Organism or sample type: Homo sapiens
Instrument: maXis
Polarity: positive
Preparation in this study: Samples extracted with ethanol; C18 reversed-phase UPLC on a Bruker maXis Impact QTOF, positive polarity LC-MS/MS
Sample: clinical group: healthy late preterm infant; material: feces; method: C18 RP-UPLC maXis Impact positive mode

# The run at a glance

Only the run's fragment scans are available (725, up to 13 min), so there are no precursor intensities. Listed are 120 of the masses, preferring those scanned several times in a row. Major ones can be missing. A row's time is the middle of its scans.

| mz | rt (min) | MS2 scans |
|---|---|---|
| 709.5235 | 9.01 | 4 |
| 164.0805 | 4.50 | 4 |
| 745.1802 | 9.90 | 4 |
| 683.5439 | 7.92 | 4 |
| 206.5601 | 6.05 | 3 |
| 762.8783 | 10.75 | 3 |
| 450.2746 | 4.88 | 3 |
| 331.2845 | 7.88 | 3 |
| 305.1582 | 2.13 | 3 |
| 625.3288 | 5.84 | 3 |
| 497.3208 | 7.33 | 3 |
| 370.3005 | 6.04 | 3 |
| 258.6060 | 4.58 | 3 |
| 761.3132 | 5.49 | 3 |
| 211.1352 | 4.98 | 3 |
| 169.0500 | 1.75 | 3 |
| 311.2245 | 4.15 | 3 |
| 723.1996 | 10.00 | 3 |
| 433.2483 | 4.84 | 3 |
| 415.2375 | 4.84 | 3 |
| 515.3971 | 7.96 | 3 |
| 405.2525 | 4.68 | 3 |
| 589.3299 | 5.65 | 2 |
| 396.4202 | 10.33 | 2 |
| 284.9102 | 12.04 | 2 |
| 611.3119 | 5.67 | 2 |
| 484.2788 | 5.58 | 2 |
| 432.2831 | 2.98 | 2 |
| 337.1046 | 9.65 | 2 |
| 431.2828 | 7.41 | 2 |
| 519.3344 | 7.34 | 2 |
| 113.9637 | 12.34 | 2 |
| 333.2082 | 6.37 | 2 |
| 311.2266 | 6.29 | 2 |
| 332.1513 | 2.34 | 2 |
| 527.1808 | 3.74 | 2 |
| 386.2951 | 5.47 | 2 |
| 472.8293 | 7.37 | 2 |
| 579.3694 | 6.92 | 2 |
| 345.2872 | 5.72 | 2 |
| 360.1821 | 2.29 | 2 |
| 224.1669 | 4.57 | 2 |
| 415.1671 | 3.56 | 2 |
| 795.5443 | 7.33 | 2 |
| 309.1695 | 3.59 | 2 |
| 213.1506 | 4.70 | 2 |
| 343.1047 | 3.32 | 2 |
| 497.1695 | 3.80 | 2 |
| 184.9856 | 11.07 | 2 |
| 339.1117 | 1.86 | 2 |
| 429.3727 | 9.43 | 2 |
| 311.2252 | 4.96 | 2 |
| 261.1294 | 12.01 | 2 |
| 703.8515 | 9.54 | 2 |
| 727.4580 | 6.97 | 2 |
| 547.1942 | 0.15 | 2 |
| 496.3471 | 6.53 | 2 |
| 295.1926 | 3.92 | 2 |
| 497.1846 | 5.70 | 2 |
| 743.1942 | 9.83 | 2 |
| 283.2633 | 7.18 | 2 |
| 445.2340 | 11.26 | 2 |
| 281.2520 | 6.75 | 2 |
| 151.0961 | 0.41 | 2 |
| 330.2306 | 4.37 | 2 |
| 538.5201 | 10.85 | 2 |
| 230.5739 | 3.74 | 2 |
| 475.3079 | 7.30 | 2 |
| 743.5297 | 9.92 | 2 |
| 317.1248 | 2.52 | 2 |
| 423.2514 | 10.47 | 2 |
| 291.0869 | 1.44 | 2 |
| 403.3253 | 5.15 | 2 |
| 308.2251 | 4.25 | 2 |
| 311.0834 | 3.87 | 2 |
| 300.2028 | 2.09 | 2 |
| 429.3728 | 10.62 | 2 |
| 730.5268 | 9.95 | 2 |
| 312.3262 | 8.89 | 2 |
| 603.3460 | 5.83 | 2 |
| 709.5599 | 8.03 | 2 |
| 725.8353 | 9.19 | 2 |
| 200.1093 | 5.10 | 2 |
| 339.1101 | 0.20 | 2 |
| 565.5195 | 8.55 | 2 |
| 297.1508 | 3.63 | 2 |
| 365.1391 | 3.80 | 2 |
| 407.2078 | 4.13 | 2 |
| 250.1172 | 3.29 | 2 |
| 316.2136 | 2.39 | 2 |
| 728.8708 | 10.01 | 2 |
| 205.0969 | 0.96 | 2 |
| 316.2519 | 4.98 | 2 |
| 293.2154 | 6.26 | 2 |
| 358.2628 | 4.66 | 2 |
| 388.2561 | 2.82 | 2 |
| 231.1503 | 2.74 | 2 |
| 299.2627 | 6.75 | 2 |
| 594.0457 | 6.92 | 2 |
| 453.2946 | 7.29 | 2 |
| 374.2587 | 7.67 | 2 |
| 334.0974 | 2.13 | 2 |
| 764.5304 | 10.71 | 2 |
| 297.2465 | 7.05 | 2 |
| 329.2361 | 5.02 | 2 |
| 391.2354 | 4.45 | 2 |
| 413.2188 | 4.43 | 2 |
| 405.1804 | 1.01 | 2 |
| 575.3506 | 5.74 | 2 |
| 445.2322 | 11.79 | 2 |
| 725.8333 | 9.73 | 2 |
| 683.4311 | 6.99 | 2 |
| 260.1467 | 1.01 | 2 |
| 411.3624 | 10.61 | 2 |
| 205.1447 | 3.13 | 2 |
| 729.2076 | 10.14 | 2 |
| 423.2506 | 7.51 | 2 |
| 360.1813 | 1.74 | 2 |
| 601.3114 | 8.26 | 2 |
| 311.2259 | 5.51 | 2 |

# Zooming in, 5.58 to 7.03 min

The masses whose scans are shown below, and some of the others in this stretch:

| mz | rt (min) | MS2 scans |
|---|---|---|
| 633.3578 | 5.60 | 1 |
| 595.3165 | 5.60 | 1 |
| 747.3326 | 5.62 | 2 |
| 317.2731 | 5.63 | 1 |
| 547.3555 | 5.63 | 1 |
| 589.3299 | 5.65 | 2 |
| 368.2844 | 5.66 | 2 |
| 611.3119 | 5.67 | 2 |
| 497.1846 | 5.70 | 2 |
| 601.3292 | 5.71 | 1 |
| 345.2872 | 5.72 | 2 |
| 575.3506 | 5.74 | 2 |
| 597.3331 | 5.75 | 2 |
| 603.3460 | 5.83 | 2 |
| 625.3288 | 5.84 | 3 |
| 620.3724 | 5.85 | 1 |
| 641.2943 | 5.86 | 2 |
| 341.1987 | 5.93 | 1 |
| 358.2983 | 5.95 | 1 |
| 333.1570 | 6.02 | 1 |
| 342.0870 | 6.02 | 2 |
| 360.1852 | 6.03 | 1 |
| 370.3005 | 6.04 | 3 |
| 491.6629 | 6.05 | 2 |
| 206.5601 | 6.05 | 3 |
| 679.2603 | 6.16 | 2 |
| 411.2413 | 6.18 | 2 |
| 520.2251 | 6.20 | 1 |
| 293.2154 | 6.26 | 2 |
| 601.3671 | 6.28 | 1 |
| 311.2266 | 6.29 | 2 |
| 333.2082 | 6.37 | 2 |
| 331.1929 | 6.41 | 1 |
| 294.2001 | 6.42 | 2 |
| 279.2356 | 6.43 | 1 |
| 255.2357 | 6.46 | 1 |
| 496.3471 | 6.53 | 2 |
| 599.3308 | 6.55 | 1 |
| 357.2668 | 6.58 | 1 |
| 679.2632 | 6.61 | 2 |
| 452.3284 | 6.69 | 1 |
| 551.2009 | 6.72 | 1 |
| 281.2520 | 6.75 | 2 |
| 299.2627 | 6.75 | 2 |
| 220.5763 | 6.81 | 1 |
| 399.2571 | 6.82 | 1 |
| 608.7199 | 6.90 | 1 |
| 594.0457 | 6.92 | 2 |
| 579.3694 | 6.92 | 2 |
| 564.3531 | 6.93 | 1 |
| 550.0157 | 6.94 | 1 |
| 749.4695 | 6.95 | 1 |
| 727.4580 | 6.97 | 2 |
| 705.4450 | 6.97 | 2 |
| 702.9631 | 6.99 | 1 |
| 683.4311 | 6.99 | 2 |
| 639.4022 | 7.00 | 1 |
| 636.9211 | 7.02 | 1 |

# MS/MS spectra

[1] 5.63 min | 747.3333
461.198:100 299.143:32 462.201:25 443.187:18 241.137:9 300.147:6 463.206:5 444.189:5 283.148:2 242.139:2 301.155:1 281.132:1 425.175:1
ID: Tentatively C=CC1=C(C)C(=Cc2[nH]c(Cc3[nH]c(C=C4NC(=O)C(C)=C4C=C)c(C)c3CCC(=O)OCC3OC(O)C(O)C(O)C3O)c(CCC(=O)O)c2C)NC1=O or a related isomer (C39H46N4O11, [M+H]+). A better scan would help confirm this.
Ranked candidates for C39H46N4O11 [M+H]+: C=CC1=C(C)C(=Cc2[nH]c(Cc3[nH]c(C=C4NC(=O)C(C)=C4C=C)c(C)c3CCC(=O)OCC3OC(O)C(O)C(O)C3O)c(CCC(=O)O)c2C)NC1=O (7%); C=CC1=C(C)C(=Cc2[nH]c(Cc3[nH]c(C=C4NC(=O)C(C)=C4C=C)c(C)c3CCC(=O)O)c(CCC(=O)OC3OC(CO)C(O)C(O)C3O)c2C)NC1=O (6%); something else (87%)
Fragment ions: m/z 241.137 C15H17N2O+

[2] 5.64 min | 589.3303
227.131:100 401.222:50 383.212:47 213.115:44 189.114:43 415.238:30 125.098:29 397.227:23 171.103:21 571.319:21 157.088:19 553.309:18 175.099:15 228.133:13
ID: Ion formula probably C29H49O12+. This ion alone may not settle the call.
Fragment ions: m/z 571.319 C29H47O11+ loss of H2O; m/z 553.309 C29H45O10+ loss of 2 H2O; m/z 415.238 C21H35O8+; m/z 401.222 C20H33O8+; m/z 397.227 C21H33O7+; m/z 383.212 C20H31O7+; m/z 227.131 C12H19O4+; m/z 213.115 C11H17O4+; m/z 189.114 C9H17O4+; m/z 171.103 C9H15O3+; m/z 157.088 C8H13O3+; m/z 125.098 C8H13O+

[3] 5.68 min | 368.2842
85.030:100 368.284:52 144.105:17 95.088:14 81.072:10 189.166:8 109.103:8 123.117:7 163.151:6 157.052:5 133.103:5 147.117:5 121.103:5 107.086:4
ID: Ion formula C21H38NO4+; adduct and structure open. Class: Fatty Acyls. A better scan would help confirm this.
Fragment ions: m/z 368.284 precursor; m/z 189.166 C14H21+; m/z 163.151 C12H19+; m/z 147.117 C11H15+; m/z 133.103 C10H13+; m/z 123.117 C9H15+; m/z 121.103 C9H13+; m/z 109.103 C8H13+; m/z 107.086 C8H11+; m/z 95.088 C7H11+; m/z 85.030 C4H5O2+; m/z 81.072 C6H9+

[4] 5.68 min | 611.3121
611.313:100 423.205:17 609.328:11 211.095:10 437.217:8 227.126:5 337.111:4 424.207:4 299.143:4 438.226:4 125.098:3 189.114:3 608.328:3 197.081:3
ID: Ion formula probably C29H48NaO12+.
Fragment ions: m/z 611.313 precursor; m/z 189.114 C9H17O4+; m/z 125.098 C8H13O+

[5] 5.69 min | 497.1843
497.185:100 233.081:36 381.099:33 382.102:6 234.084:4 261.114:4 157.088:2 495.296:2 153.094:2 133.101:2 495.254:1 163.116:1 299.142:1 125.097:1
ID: C25H30NaO9+; most likely C25H30O9 as [M+Na]+. No structure assigned. Class: Benzene and substituted derivatives.
Fragment ions: m/z 497.185 precursor; m/z 381.099 C19H18NaO7+; m/z 261.114 C15H17O4+; m/z 157.088 C8H13O3+

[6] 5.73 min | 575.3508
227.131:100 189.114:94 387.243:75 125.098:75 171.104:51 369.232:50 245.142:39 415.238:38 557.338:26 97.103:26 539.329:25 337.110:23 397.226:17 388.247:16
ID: Ion formula probably C29H51O11+.
Fragment ions: m/z 557.338 C29H49O10+ loss of H2O; m/z 539.329 C29H47O9+ loss of 2 H2O; m/z 415.238 C21H35O8+; m/z 397.226 C21H33O7+; m/z 387.243 C20H35O7+; m/z 369.232 C20H33O6+; m/z 245.142 C12H21O5+; m/z 227.131 C12H19O4+; m/z 189.114 C9H17O4+; m/z 171.104 C9H15O3+; m/z 125.098 C8H13O+; m/z 97.103 C7H13+

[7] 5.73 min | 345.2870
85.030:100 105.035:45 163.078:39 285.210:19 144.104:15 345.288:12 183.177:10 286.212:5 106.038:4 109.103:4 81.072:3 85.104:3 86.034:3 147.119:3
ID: Low-mass fragments fit 85.030 C4H5O2+. Candidate ion formulas, none certain: C17H37N4O3+ 0.12. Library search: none.

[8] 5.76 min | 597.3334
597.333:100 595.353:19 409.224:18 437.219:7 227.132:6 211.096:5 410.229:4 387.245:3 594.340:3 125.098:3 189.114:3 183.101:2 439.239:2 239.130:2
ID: Ion formula C29H50NaO11+; adduct and structure open. Class: Glycerolipids. A better scan would help confirm this.
Fragment ions: m/z 597.333 precursor; m/z 439.239 C23H35O8+; m/z 437.219 C21H34NaO8+; m/z 239.130 C13H19O4+; m/z 189.114 C9H17O4+; m/z 125.098 C8H13O+

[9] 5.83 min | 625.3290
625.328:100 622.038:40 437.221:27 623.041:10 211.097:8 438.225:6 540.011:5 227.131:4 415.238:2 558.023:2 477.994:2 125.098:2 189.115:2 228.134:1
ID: Ion formula C30H50NaO12+; adduct and structure open.

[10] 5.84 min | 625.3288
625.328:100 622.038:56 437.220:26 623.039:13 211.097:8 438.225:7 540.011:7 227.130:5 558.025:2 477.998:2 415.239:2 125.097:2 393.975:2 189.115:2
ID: Ion formula C30H50NaO12+; adduct and structure open.

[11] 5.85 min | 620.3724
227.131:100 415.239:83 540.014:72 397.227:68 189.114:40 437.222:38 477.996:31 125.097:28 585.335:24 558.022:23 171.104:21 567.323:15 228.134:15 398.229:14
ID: Ion formula C30H54NO12+; adduct and structure open.
Fragment ions: m/z 585.335 C30H49O11+ loss of H2O + NH3; m/z 567.323 C30H47O10+ loss of 2 H2O + NH3; m/z 415.239 C21H35O8+; m/z 397.227 C21H33O7+; m/z 189.114 C9H17O4+; m/z 125.097 C8H13O+

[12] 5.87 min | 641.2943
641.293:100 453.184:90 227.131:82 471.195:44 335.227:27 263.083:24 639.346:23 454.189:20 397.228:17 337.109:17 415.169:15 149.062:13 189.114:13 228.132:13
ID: Ion formula C30H50KO12+; adduct and structure open. This ion alone may not settle the call.

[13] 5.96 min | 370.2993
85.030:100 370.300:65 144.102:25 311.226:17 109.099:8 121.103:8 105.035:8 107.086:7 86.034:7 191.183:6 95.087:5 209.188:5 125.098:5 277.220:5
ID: A weak lead: CAR 14:1, C21H40NO4, [M]+.
Fragment ions: m/z 370.300 precursor; m/z 311.226 C18H31O4+ loss of C3H9N; m/z 277.220 C18H29O2+; m/z 144.102 C7H14NO2+; m/z 125.098 C8H13O+; m/z 121.103 C9H13+; m/z 107.086 C8H11+; m/z 105.035 C7H5O+; m/z 95.087 C7H11+; m/z 85.030 C4H5O2+

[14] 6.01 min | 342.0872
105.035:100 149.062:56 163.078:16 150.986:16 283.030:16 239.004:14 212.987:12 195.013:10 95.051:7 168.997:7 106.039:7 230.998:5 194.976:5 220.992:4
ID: Candidate ion formulas, none certain: C11H21ClN3O5S+ 0.24. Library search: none.

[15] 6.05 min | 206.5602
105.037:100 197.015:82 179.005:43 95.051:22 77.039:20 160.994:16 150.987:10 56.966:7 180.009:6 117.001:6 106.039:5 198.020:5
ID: Formula: undetermined. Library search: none.

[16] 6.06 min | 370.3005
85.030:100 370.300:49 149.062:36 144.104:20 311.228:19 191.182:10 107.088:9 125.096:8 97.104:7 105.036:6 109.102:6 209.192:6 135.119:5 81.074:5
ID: Ion formula probably C21H40NO4+. Class: Fatty Acyls. A better scan would help confirm this.
Fragment ions: m/z 370.300 precursor; m/z 209.192 C14H25O+; m/z 191.182 C14H23+; m/z 149.062 C9H9O2+; m/z 144.104 C7H14NO2+; m/z 135.119 C10H15+; m/z 125.096 C8H13O+; m/z 109.102 C8H13+; m/z 85.030 C4H5O2+

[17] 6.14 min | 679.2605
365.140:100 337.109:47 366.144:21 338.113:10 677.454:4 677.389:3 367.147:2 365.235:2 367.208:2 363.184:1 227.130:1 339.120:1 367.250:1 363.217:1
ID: Candidate ion formulas, none certain: C33H43O15+ 0.46. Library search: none.

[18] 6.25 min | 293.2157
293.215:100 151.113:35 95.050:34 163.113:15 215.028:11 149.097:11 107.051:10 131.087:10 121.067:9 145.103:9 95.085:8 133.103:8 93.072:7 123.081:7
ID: Ion formula probably C18H29O3+. A better scan would help confirm this.
Fragment ions: m/z 293.215 precursor; m/z 163.113 C11H15O+; m/z 151.113 C10H15O+; m/z 149.097 C10H13O+; m/z 145.103 C11H13+; m/z 133.103 C10H13+; m/z 131.087 C10H11+; m/z 123.081 C8H11O+; m/z 95.085 C7H11+; m/z 95.050 C6H7O+; m/z 93.072 C7H9+

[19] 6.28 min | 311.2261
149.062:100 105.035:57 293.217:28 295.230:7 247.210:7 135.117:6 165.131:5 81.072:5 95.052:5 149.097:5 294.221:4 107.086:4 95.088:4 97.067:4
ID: C18H31O4+; most likely C18H30O4 as [M+H]+. No structure assigned.
Fragment ions: m/z 149.097 C10H13O+; m/z 149.062 C9H9O2+; m/z 135.117 C10H15+; m/z 107.086 C8H11+; m/z 105.035 C7H5O+; m/z 81.072 C6H9+

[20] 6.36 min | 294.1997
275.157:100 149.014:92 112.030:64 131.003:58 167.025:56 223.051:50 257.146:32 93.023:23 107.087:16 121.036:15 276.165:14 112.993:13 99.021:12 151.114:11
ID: Low-mass fragments fit 107.087 C8H11+. Formula: undetermined. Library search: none.

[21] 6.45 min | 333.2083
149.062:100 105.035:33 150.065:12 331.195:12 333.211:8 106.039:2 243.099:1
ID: Elutes with scan 19, and together they fit one molecule, C18H30O4, as [M+H]+ there and [M+Na]+ here. So this ion is probably C18H30NaO4+.
Fragment ions: m/z 149.062 C9H9O2+; m/z 105.035 C7H5O+

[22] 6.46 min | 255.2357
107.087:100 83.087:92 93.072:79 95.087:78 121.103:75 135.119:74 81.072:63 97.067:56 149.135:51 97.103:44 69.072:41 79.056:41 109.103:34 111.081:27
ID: Ion formula C16H31O2+; adduct and structure open.
Fragment ions: m/z 135.119 C10H15+; m/z 121.103 C9H13+; m/z 111.081 C7H11O+; m/z 109.103 C8H13+; m/z 107.087 C8H11+; m/z 97.103 C7H13+; m/z 97.067 C6H9O+; m/z 95.087 C7H11+; m/z 93.072 C7H9+; m/z 83.087 C6H11+; m/z 81.072 C6H9+; m/z 79.056 C6H7+; m/z 69.072 C5H9+

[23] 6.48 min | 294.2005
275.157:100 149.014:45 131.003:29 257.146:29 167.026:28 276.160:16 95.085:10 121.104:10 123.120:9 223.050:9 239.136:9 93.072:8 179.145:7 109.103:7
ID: Low-mass fragments fit 109.103 C8H13+. Formula: undetermined. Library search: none.

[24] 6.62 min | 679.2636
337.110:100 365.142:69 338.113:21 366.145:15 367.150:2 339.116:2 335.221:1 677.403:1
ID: Candidate ion formulas, none certain: C33H43O15+ 0.42. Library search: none.

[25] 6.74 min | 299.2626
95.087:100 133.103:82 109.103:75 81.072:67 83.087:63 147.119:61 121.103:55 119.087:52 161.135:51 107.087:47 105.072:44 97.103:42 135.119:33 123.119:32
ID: Ion formula C18H35O3+; adduct and structure open. This ion alone may not settle the call.
Fragment ions: m/z 161.135 C12H17+; m/z 147.119 C11H15+; m/z 135.119 C10H15+; m/z 133.103 C10H13+; m/z 123.119 C9H15+; m/z 121.103 C9H13+; m/z 119.087 C9H11+; m/z 109.103 C8H13+; m/z 107.087 C8H11+; m/z 105.072 C8H9+; m/z 97.103 C7H13+; m/z 95.087 C7H11+; m/z 83.087 C6H11+; m/z 81.072 C6H9+

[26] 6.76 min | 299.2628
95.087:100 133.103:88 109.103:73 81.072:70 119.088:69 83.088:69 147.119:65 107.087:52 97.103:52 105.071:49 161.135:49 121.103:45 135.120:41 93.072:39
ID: Ion formula probably C18H35O3+. This ion alone may not settle the call.
Fragment ions: m/z 147.119 C11H15+; m/z 133.103 C10H13+; m/z 121.103 C9H13+; m/z 119.088 C9H11+; m/z 109.103 C8H13+; m/z 107.087 C8H11+; m/z 105.071 C8H9+; m/z 97.103 C7H13+; m/z 95.087 C7H11+; m/z 93.072 C7H9+

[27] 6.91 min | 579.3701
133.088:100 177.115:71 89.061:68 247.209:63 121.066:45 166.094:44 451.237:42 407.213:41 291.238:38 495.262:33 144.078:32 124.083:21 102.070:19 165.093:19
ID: Low-mass fragments fit 89.061 C4H9O2+. Formula: undetermined. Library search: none.

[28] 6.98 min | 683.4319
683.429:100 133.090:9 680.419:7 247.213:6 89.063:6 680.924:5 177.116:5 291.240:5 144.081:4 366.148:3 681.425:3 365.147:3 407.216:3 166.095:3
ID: Ion formula probably C35H64NaO11+. A better scan would help confirm this.

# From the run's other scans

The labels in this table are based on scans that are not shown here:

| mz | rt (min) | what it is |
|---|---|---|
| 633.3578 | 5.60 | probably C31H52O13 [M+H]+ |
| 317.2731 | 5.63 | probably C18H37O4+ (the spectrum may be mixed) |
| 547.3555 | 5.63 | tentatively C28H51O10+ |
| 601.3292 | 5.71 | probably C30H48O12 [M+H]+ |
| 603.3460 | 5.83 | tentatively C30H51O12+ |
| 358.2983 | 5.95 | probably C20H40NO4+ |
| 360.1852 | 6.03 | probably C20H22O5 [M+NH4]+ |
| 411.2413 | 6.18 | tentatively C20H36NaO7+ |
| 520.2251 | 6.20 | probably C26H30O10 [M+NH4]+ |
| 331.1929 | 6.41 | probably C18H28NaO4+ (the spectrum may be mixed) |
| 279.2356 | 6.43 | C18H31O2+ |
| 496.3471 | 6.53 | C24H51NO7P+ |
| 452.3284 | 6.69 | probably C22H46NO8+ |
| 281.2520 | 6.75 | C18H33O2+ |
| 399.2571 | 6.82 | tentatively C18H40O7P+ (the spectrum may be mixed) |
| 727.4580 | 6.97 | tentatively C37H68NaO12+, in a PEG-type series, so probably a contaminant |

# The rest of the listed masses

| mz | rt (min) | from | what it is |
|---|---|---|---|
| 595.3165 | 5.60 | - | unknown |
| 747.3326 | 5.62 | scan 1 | tentatively C=CC1=C(C)C(=Cc2[nH]c(Cc3[nH]c(C=C4NC(=O)C(C)=C4C=C)c(C)c3CCC(=O)OCC3OC(O)C(O)C(O)C3O)c(CCC(=O)O)c2C)NC1=O or an isomer, C39H46N4O11 [M+H]+ |
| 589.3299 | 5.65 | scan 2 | tentatively C29H49O12+ |
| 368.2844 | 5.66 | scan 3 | probably C21H38NO4+ |
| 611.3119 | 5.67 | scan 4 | tentatively C29H48NaO12+ |
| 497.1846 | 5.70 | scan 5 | probably C25H30O9 [M+Na]+ |
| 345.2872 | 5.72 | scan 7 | unknown |
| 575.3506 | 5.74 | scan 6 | tentatively C29H51O11+ |
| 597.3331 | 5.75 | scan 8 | probably C29H50NaO11+ |
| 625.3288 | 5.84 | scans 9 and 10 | probably C30H50NaO12+ |
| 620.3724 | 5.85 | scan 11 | C30H54NO12+ |
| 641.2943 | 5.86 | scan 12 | probably C30H50KO12+ |
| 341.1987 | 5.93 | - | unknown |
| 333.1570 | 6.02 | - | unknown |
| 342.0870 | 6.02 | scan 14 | unknown |
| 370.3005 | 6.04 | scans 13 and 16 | tentatively CAR 14:1, C21H40NO4 [M]+ |
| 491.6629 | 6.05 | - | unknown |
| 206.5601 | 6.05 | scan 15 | unknown |
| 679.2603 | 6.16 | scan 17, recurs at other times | unknown (perhaps background, or a peak's tail) |
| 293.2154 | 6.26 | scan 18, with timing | probably [M+H-H2O]+ of the molecule that gives 311.2266 (C18H30O4) |
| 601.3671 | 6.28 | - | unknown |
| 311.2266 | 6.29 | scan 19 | probably C18H30O4 [M+H]+ |
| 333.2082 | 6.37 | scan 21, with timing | probably [M+Na]+ of the molecule that gives 311.2266 (C18H30O4) |
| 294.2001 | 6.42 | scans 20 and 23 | unknown |
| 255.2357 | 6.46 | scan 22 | C16H31O2+ |
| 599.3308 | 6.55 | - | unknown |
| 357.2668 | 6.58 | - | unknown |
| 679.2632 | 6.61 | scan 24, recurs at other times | unknown (perhaps background, or a peak's tail) |
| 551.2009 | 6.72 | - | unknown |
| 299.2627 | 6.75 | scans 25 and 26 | probably C18H35O3+ |
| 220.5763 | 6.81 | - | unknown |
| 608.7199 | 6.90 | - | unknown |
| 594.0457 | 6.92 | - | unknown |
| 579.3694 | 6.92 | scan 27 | unknown |
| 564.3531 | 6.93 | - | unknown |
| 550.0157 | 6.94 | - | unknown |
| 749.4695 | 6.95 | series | likely a PEG-type polymer or detergent, in a series 44.026 Da apart in neutral mass |
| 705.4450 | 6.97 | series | likely a PEG-type polymer or detergent, in a series 44.026 Da apart in neutral mass |
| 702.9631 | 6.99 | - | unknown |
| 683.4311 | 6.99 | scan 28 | tentatively C35H64NaO11+, in a PEG-type series, so probably a contaminant |
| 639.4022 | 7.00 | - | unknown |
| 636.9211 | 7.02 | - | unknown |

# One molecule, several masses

- At 6.29 min, 3 masses probably come from one molecule, C18H30O4: 311.2266 [M+H]+, 333.2082 [M+Na]+ and 293.2154 [M+H-H2O]+.